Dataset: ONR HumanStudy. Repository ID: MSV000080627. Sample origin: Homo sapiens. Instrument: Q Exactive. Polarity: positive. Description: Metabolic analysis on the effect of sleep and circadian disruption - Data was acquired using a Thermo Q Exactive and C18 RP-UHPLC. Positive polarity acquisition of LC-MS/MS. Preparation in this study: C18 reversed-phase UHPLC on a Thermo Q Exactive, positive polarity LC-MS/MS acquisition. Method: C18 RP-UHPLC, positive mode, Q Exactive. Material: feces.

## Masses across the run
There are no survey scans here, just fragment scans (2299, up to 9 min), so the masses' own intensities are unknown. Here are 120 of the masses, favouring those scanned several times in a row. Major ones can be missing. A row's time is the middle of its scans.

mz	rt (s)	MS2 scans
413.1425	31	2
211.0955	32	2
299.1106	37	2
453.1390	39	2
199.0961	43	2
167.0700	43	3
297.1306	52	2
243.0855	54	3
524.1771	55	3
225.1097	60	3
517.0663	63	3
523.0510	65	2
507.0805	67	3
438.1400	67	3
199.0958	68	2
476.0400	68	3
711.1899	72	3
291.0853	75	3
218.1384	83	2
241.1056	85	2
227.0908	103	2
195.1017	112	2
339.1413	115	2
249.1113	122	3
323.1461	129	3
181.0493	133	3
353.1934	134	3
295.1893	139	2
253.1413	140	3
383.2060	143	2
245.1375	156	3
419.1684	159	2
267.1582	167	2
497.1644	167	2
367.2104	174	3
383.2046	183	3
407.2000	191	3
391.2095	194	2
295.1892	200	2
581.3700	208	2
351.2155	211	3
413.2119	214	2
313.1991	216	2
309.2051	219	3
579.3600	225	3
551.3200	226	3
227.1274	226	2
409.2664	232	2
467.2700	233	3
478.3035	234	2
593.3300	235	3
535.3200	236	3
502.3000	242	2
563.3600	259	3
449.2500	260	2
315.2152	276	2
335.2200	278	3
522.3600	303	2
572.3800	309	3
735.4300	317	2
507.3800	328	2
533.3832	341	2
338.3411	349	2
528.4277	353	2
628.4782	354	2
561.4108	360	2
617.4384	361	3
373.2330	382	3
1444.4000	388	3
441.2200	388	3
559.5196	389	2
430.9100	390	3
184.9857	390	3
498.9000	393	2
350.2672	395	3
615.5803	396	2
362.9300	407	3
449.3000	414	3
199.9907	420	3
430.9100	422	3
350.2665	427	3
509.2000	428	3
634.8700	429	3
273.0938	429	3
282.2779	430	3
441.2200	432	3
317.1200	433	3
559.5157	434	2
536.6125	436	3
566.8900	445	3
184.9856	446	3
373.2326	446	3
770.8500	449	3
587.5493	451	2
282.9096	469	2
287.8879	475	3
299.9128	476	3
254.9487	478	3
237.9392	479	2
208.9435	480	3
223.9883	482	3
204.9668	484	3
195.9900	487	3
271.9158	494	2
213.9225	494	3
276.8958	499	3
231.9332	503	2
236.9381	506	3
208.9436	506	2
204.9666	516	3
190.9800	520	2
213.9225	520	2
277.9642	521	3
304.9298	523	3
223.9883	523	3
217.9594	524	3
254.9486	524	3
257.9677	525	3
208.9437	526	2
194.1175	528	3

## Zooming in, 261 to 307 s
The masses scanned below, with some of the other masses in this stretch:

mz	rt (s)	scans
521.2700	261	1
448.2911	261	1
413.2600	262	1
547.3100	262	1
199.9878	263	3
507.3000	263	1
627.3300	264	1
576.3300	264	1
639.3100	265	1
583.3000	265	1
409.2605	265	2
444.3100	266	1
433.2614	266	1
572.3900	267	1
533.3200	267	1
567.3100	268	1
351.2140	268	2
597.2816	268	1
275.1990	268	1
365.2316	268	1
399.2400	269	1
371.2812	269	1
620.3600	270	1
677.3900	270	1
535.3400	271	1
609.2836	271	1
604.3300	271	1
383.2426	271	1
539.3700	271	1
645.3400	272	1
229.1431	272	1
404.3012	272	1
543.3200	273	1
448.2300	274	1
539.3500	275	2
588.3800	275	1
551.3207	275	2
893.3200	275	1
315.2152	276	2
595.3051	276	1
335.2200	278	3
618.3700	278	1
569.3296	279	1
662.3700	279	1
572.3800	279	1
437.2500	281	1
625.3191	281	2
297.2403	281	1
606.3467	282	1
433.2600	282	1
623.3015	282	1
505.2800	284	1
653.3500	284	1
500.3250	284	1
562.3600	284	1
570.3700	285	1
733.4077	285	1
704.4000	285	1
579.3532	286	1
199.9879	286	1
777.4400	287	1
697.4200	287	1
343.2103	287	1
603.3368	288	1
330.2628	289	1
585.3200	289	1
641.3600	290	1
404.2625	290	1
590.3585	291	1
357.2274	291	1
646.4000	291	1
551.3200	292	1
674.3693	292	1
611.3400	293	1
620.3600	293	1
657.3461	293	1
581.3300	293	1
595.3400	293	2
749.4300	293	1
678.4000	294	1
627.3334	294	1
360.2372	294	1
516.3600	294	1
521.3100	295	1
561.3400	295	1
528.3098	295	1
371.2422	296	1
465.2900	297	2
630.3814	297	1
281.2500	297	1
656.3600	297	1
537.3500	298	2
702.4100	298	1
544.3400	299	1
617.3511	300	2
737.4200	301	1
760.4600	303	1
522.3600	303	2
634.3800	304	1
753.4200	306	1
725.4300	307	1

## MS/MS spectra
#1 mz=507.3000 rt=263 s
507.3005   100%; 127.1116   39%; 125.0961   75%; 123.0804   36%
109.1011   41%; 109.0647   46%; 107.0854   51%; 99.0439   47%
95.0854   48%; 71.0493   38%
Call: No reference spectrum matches. No confident formula. By mass alone: 109.1011 C8H13+, 107.0854 C8H11+, 95.0854 C7H11+.

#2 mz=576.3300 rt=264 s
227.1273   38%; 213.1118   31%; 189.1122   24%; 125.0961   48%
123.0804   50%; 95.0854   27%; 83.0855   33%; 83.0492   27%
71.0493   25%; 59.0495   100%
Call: Tentatively the lipid LPC 20:4;O2 (C28H50NO9P, [M+H]+). A better scan would help confirm this.
Assigned peaks: 227.1273: C12H19O4+; 213.1118: C11H17O4+; 189.1122: C9H17O4+; 95.0854: C7H11+; 83.0855: C6H11+; 83.0492: C5H7O+; 71.0493: C4H7O+; 59.0495: C3H7O+

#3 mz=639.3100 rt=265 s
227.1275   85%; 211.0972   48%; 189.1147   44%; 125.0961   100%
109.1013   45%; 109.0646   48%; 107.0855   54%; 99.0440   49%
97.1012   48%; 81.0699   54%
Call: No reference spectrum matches. No confident formula. By mass alone: 109.1013 C8H13+, 107.0855 C8H11+, 97.1012 C7H13+, 81.0699 C6H9+.

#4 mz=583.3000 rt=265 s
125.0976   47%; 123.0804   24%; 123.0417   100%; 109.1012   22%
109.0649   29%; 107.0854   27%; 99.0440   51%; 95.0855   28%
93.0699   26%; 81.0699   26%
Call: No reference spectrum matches. No confident formula. By mass alone: 109.1012 C8H13+, 107.0854 C8H11+, 95.0855 C7H11+, 93.0699 C7H9+, 81.0699 C6H9+.

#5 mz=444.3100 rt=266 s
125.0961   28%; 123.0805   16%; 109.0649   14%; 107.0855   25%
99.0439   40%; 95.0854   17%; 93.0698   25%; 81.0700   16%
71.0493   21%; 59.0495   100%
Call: Tentative composition C27H42NO4+. This ion alone may not settle the call.
Assigned peaks: 109.0649: C7H9O+; 107.0855: C8H11+; 99.0439: C5H7O2+; 95.0854: C7H11+; 93.0698: C7H9+; 81.0700: C6H9+; 71.0493: C4H7O+; 59.0495: C3H7O+

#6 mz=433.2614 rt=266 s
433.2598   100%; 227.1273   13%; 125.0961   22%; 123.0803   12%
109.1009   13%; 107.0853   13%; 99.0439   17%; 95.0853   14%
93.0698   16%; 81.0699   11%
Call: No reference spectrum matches. Tentative formulas, best first: C22H41O6S+ 0.21. By mass alone: 109.1009 C8H13+, 107.0853 C8H11+, 95.0853 C7H11+, 93.0698 C7H9+, 81.0699 C6H9+.

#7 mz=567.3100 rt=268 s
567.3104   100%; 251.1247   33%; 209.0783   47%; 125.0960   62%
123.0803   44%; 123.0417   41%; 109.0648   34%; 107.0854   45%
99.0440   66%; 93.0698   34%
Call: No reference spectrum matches. No confident formula. By mass alone: 107.0854 C8H11+, 93.0698 C7H9+.

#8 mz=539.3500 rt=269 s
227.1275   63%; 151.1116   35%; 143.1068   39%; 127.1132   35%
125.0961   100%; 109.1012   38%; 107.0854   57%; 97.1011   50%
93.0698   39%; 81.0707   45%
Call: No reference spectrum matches. No confident formula. By mass alone: 109.1012 C8H13+, 107.0854 C8H11+, 97.1011 C7H13+, 93.0698 C7H9+, 81.0707 C6H9+.

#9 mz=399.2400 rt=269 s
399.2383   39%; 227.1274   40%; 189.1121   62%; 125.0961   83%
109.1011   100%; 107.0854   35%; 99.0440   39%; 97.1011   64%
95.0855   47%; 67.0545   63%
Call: Ion C21H35O7+, likely [M+H]+ of C21H34O7; structure open.
Assigned peaks: 399.2383: precursor; 227.1274: C12H19O4+ loss of C9H16O3; 189.1121: C9H17O4+; 109.1011: C8H13+; 107.0854: C8H11+; 99.0440: C5H7O2+; 97.1011: C7H13+; 95.0855: C7H11+; 67.0545: C5H7+

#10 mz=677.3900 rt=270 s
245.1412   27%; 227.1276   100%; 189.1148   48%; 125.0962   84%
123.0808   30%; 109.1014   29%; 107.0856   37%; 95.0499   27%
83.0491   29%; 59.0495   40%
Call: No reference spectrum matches. No confident formula. By mass alone: 109.1014 C8H13+, 107.0856 C8H11+, 95.0499 C6H7O+, 59.0495 C3H7O+.

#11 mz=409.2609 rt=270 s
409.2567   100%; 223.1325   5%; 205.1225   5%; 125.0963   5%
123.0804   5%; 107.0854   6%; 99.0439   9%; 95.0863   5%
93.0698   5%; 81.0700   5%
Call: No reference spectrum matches. Tentative formulas, best first: C20H41O6S+ 0.19; C23H37O6+ 0.09. By mass alone: 107.0854 C8H11+, 95.0863 C7H11+, 93.0698 C7H9+, 81.0700 C6H9+.

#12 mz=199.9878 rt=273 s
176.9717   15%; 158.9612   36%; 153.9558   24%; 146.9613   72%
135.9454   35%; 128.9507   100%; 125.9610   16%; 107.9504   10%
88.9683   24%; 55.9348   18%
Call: Reads as inorganic or metal-containing ion.

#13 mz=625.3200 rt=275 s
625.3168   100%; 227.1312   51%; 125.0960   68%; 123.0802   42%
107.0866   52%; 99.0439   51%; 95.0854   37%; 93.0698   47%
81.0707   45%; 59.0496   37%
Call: Tentative composition C30H50NaO12+.
Assigned peaks: 625.3168: precursor; 107.0866: C8H11+; 99.0439: C5H7O2+; 95.0854: C7H11+; 93.0698: C7H9+; 81.0707: C6H9+; 59.0496: C3H7O+

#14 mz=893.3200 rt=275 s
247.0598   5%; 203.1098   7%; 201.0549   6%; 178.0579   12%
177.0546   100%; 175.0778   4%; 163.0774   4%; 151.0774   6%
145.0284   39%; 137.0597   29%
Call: Tentative composition C46H53O18+.
Assigned peaks: 247.0598: C13H11O5+; 201.0549: C12H9O3+; 177.0546: C10H9O3+; 145.0284: C9H5O2+; 137.0597: C8H9O2+

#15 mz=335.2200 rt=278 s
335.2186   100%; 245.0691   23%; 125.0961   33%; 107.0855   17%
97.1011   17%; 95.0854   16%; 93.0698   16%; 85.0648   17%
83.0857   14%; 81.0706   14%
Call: Tentative composition C20H31O4+. A better scan would help confirm this.
Assigned peaks: 335.2186: precursor; 107.0855: C8H11+; 97.1011: C7H13+; 95.0854: C7H11+; 93.0698: C7H9+; 85.0648: C5H9O+; 83.0857: C6H11+; 81.0706: C6H9+

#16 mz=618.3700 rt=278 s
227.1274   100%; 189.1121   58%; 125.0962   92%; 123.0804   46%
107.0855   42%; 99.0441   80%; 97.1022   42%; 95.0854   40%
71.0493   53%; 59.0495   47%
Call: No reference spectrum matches. Tentative formulas, best first: C27H56NO14+ 0.41. By mass alone: 107.0855 C8H11+, 97.1022 C7H13+, 95.0854 C7H11+, 59.0495 C3H7O+.

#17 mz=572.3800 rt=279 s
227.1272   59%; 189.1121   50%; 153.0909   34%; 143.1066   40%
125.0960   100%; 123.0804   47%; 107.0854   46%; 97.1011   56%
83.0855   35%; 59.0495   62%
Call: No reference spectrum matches. Tentative formulas, best first: C30H54NO9+ 0.35. By mass alone: 107.0854 C8H11+, 97.1011 C7H13+, 83.0855 C6H11+, 59.0495 C3H7O+.

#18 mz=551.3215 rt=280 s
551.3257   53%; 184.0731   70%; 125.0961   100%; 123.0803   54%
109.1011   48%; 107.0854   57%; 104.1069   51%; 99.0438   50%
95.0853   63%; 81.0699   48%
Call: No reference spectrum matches. No confident formula. By mass alone: 109.1011 C8H13+, 107.0854 C8H11+, 104.1069 C5H14NO+, 95.0853 C7H11+, 81.0699 C6H9+.

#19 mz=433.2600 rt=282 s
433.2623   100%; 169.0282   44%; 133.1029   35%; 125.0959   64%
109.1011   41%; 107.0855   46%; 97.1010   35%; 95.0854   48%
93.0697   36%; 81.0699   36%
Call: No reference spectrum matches. No confident formula. By mass alone: 109.1011 C8H13+, 107.0855 C8H11+, 97.1010 C7H13+, 95.0854 C7H11+, 93.0697 C7H9+, 81.0699 C6H9+.

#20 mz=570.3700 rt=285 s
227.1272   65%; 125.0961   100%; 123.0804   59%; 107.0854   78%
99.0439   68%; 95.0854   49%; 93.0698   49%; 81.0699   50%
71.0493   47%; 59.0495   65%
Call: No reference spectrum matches. Tentative formulas, best first: C34H53NO4P+ 0.13. By mass alone: 107.0854 C8H11+, 95.0854 C7H11+, 93.0698 C7H9+, 81.0699 C6H9+, 59.0495 C3H7O+.

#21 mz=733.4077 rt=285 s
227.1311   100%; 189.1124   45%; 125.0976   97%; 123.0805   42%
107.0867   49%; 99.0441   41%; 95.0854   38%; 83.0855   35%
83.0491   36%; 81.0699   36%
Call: Tentative composition C40H61O12+.

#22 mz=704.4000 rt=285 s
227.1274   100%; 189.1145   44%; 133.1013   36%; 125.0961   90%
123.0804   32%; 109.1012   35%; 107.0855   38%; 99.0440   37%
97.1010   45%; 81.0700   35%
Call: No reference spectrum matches. No confident formula. By mass alone: 109.1012 C8H13+, 107.0855 C8H11+, 97.1010 C7H13+, 81.0700 C6H9+.

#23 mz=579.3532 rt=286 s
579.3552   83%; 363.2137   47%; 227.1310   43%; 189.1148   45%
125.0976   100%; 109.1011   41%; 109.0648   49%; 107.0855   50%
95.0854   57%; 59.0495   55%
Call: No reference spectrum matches. No confident formula. By mass alone: 109.1011 C8H13+, 107.0855 C8H11+, 95.0854 C7H11+, 59.0495 C3H7O+.

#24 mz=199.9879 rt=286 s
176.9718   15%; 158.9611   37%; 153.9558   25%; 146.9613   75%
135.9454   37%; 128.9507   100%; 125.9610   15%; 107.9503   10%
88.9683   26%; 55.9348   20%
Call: Reads as inorganic or metal-containing ion.

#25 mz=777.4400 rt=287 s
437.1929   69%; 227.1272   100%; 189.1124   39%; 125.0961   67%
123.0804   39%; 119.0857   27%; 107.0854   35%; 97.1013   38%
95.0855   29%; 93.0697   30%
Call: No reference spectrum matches. No confident formula. By mass alone: 119.0857 C9H11+, 107.0854 C8H11+, 97.1013 C7H13+, 95.0855 C7H11+, 93.0697 C7H9+.

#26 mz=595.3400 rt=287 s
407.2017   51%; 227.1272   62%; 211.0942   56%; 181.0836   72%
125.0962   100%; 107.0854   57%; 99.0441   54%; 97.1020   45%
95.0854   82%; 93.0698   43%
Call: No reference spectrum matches. No confident formula. By mass alone: 107.0854 C8H11+, 97.1020 C7H13+, 95.0854 C7H11+, 93.0698 C7H9+.

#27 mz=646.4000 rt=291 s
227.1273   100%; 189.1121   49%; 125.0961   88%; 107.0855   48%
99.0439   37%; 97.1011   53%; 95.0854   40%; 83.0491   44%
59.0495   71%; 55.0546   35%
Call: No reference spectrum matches. No confident formula. By mass alone: 107.0855 C8H11+, 97.1011 C7H13+, 95.0854 C7H11+, 59.0495 C3H7O+, 55.0546 C4H7+.

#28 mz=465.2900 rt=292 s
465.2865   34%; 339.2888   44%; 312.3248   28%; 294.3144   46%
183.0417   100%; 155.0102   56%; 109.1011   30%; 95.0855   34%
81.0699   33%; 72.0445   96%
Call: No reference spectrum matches. No confident formula. By mass alone: 109.1011 C8H13+, 95.0855 C7H11+, 81.0699 C6H9+, 72.0445 C3H6NO+.

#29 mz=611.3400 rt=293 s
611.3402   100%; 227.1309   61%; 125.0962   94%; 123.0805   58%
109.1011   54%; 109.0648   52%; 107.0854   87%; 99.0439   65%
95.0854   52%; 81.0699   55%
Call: Tentative composition C30H52NaO11+.
Assigned peaks: 611.3402: precursor; 109.1011: C8H13+; 109.0648: C7H9O+; 107.0854: C8H11+; 99.0439: C5H7O2+; 95.0854: C7H11+; 81.0699: C6H9+

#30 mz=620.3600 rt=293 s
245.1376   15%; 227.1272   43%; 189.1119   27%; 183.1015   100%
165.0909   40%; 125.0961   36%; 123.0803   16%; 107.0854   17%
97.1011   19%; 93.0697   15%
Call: Tentative composition C30H54NO12+.
Assigned peaks: 245.1376: C12H21O5+; 227.1272: C12H19O4+; 189.1119: C9H17O4+; 183.1015: C10H15O3+; 165.0909: C10H13O2+; 107.0854: C8H11+; 97.1011: C7H13+; 93.0697: C7H9+

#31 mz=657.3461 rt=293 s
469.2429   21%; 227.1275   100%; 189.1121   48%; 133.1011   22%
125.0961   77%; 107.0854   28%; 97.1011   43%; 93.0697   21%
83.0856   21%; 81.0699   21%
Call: Ion C33H53O13+, likely [M+H]+ of C33H52O13; structure open. Likely class: Carboxylic acids and derivatives. A better scan would help confirm this.
Assigned peaks: 469.2429: C24H37O9+ loss of C9H16O4; 227.1275: C12H19O4+; 189.1121: C9H17O4+; 107.0854: C8H11+; 97.1011: C7H13+; 93.0697: C7H9+; 83.0856: C6H11+; 81.0699: C6H9+

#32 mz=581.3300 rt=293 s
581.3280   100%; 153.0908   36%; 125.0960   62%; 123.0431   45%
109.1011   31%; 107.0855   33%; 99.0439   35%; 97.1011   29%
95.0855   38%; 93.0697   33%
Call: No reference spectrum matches. No confident formula. By mass alone: 109.1011 C8H13+, 107.0855 C8H11+, 97.1011 C7H13+, 95.0855 C7H11+, 93.0697 C7H9+.

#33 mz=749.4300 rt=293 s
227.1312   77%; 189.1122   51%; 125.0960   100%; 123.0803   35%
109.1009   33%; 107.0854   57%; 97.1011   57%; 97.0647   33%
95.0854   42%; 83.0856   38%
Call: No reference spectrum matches. No confident formula. By mass alone: 109.1009 C8H13+, 107.0854 C8H11+, 97.1011 C7H13+, 95.0854 C7H11+, 83.0856 C6H11+.

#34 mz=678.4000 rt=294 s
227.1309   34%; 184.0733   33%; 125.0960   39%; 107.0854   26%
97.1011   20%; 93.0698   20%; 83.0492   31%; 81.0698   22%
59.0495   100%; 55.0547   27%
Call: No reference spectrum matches. Tentative formulas, best first: C40H56NO8+ 0.08. By mass alone: 107.0854 C8H11+, 97.1011 C7H13+, 93.0698 C7H9+, 81.0698 C6H9+, 59.0495 C3H7O+, 55.0547 C4H7+.

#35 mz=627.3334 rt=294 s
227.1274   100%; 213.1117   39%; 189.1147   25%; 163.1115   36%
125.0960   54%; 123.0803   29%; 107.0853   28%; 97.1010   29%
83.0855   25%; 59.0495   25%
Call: Tentative composition C26H48N6NaO10+. The call may need more than this one scan.
Chance of each structure for C26H48N6O10 [M+Na]+: NCCCCN(O)C(=O)CCC(=O)NCCCCCN(O)C(=O)CCC(=O)NCCCCCN(O)C(=O)CCC(=O)O: 0.24; something else: 0.76
Assigned peaks: 163.1115: C11H15O+; 107.0853: C8H11+; 97.1010: C7H13+; 83.0855: C6H11+; 59.0495: C3H7O+

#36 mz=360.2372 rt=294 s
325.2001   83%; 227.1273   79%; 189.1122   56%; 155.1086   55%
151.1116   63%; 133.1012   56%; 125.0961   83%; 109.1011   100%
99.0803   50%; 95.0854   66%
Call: Ion formula C18H34NO6+; adduct and structure open. A better scan would help confirm this.
Assigned peaks: 325.2001: C18H29O5+ loss of H2O + NH3; 227.1273: C12H19O4+ loss of C6H15NO2; 189.1122: C9H17O4+ loss of C9H17NO2; 151.1116: C10H15O+; 109.1011: C8H13+; 99.0803: C6H11O+; 95.0854: C7H11+

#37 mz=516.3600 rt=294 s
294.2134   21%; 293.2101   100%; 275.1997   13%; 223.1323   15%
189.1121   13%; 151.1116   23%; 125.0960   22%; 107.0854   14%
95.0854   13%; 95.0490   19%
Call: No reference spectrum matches. No confident formula. By mass alone: 107.0854 C8H11+, 95.0854 C7H11+.

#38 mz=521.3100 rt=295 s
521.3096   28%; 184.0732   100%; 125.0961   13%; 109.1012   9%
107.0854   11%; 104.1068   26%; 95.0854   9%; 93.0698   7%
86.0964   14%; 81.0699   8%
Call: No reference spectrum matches. No confident formula. By mass alone: 109.1012 C8H13+, 107.0854 C8H11+, 104.1068 C5H14NO+, 95.0854 C7H11+, 93.0698 C7H9+, 86.0964 C5H12N+, 81.0699 C6H9+.

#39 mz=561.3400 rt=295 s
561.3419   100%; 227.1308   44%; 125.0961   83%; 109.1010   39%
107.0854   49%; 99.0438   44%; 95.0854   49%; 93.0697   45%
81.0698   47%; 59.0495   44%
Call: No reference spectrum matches. No confident formula. By mass alone: 109.1010 C8H13+, 107.0854 C8H11+, 95.0854 C7H11+, 93.0697 C7H9+, 81.0698 C6H9+, 59.0495 C3H7O+.

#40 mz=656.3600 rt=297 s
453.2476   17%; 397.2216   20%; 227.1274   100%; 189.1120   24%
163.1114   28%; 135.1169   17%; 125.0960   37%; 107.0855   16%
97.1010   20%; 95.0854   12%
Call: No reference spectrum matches. Tentative formulas, best first: C33H54NO12+ 0.08. By mass alone: 135.1169 C10H15+, 107.0855 C8H11+, 97.1010 C7H13+, 95.0854 C7H11+.

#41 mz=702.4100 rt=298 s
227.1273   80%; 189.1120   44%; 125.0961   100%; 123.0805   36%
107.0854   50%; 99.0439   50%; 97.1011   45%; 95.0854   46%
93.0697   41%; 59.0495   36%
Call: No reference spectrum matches. No confident formula. By mass alone: 107.0854 C8H11+, 97.1011 C7H13+, 95.0854 C7H11+, 93.0697 C7H9+, 59.0495 C3H7O+.

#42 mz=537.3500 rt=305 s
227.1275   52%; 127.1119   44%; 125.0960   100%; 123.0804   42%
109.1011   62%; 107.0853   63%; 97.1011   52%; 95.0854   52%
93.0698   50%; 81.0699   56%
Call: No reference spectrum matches. No confident formula. By mass alone: 109.1011 C8H13+, 107.0853 C8H11+, 97.1011 C7H13+, 95.0854 C7H11+, 93.0698 C7H9+, 81.0699 C6H9+.

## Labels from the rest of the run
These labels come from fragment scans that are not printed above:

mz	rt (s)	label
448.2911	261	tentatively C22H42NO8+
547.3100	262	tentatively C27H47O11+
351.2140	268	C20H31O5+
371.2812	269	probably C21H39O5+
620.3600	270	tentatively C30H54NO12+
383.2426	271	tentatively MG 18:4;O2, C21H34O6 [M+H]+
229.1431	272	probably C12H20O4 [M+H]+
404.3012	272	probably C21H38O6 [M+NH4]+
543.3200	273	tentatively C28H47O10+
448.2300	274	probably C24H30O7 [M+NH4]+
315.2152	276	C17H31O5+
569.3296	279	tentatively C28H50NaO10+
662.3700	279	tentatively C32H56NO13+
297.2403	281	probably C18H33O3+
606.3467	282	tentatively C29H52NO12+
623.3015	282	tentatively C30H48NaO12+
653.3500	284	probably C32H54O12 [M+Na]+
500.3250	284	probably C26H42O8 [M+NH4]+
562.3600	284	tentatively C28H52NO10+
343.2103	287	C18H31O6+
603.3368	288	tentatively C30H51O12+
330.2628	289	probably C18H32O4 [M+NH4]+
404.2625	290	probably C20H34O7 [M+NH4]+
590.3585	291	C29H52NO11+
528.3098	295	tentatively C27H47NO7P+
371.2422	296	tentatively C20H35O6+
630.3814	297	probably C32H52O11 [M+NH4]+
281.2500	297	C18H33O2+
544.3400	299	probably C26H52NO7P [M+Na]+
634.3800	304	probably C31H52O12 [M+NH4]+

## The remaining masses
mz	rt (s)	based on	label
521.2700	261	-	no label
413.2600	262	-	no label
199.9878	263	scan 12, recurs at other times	probably an inorganic or metal-containing ion (perhaps background, or a peak's tail)
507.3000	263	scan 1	no label
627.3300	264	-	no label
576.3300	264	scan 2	tentatively LPC 20:4;O2, C28H50NO9P [M+H]+
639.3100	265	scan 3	no label
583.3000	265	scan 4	no label
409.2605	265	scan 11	no label
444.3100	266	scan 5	tentatively C27H42NO4+
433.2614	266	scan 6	no label
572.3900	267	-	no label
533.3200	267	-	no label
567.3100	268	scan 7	no label
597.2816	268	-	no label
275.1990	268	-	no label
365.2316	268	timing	probably [M+H-H2O]+ of the molecule that gives 383.2426 (tentatively MG 18:4;O2)
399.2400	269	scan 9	probably C21H34O7 [M+H]+
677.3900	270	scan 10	no label
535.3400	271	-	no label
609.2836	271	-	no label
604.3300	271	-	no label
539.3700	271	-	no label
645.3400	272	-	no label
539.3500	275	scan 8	no label
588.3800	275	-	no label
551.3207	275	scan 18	no label
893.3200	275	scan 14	tentatively C46H53O18+
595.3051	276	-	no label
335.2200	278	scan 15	tentatively C20H31O4+
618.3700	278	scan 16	no label
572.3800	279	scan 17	no label
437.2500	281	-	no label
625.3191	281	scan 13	tentatively C30H50NaO12+
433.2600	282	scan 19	no label
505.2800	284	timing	probably [M+Na]+ of the molecule that gives 500.3250 (C26H42O8)
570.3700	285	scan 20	no label
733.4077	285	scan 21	tentatively C40H61O12+
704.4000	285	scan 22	no label
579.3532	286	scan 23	no label
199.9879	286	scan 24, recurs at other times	probably an inorganic or metal-containing ion (perhaps background, or a peak's tail)
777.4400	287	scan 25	no label
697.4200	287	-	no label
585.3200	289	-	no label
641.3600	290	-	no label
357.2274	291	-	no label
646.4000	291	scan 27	no label
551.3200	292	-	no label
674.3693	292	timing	probably [M+NH4]+ of the molecule that gives 657.3461 (C33H52O13)
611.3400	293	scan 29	tentatively C30H52NaO11+
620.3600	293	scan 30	tentatively C30H54NO12+
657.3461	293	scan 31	probably C33H52O13 [M+H]+
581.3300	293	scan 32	no label
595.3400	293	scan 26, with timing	probably [M+H-H2O]+ of the molecule that gives 630.3814 (C32H52O11)
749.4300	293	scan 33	no label
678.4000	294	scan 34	no label
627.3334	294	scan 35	tentatively C26H48N6NaO10+
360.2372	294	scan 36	probably C18H34NO6+
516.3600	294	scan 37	no label
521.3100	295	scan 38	no label
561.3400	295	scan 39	no label
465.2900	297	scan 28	no label
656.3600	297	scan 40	no label
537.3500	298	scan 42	no label
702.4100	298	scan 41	no label
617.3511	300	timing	probably [M+H]+ of the molecule that gives 634.3800 (C31H52O12)
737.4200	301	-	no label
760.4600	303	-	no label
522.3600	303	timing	probably [M+H]+ of the molecule that gives 544.3400 (C26H52NO7P)
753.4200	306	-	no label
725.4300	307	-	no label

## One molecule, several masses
- At 271 s, 2 masses probably come from one molecule, tentatively MG 18:4;O2 (C21H34O6): 383.2426 [M+H]+ and 365.2316 [M+H-H2O]+.
- At 284 s, 2 masses probably come from one molecule, C26H42O8: 500.3250 [M+NH4]+ and 505.2800 [M+Na]+.
- At 293 s, 2 masses probably come from one molecule, C33H52O13: 657.3461 [M+H]+ and 674.3693 [M+NH4]+.
- At 297 s, 2 masses probably come from one molecule, C32H52O11: 630.3814 [M+NH4]+ and 595.3400 [M+H-H2O]+.
- At 299 s, 2 masses probably come from one molecule, C26H52NO7P: 544.3400 [M+Na]+ and 522.3600 [M+H]+.
- At 304 s, 2 masses probably come from one molecule, C31H52O12: 634.3800 [M+NH4]+ and 617.3511 [M+H]+.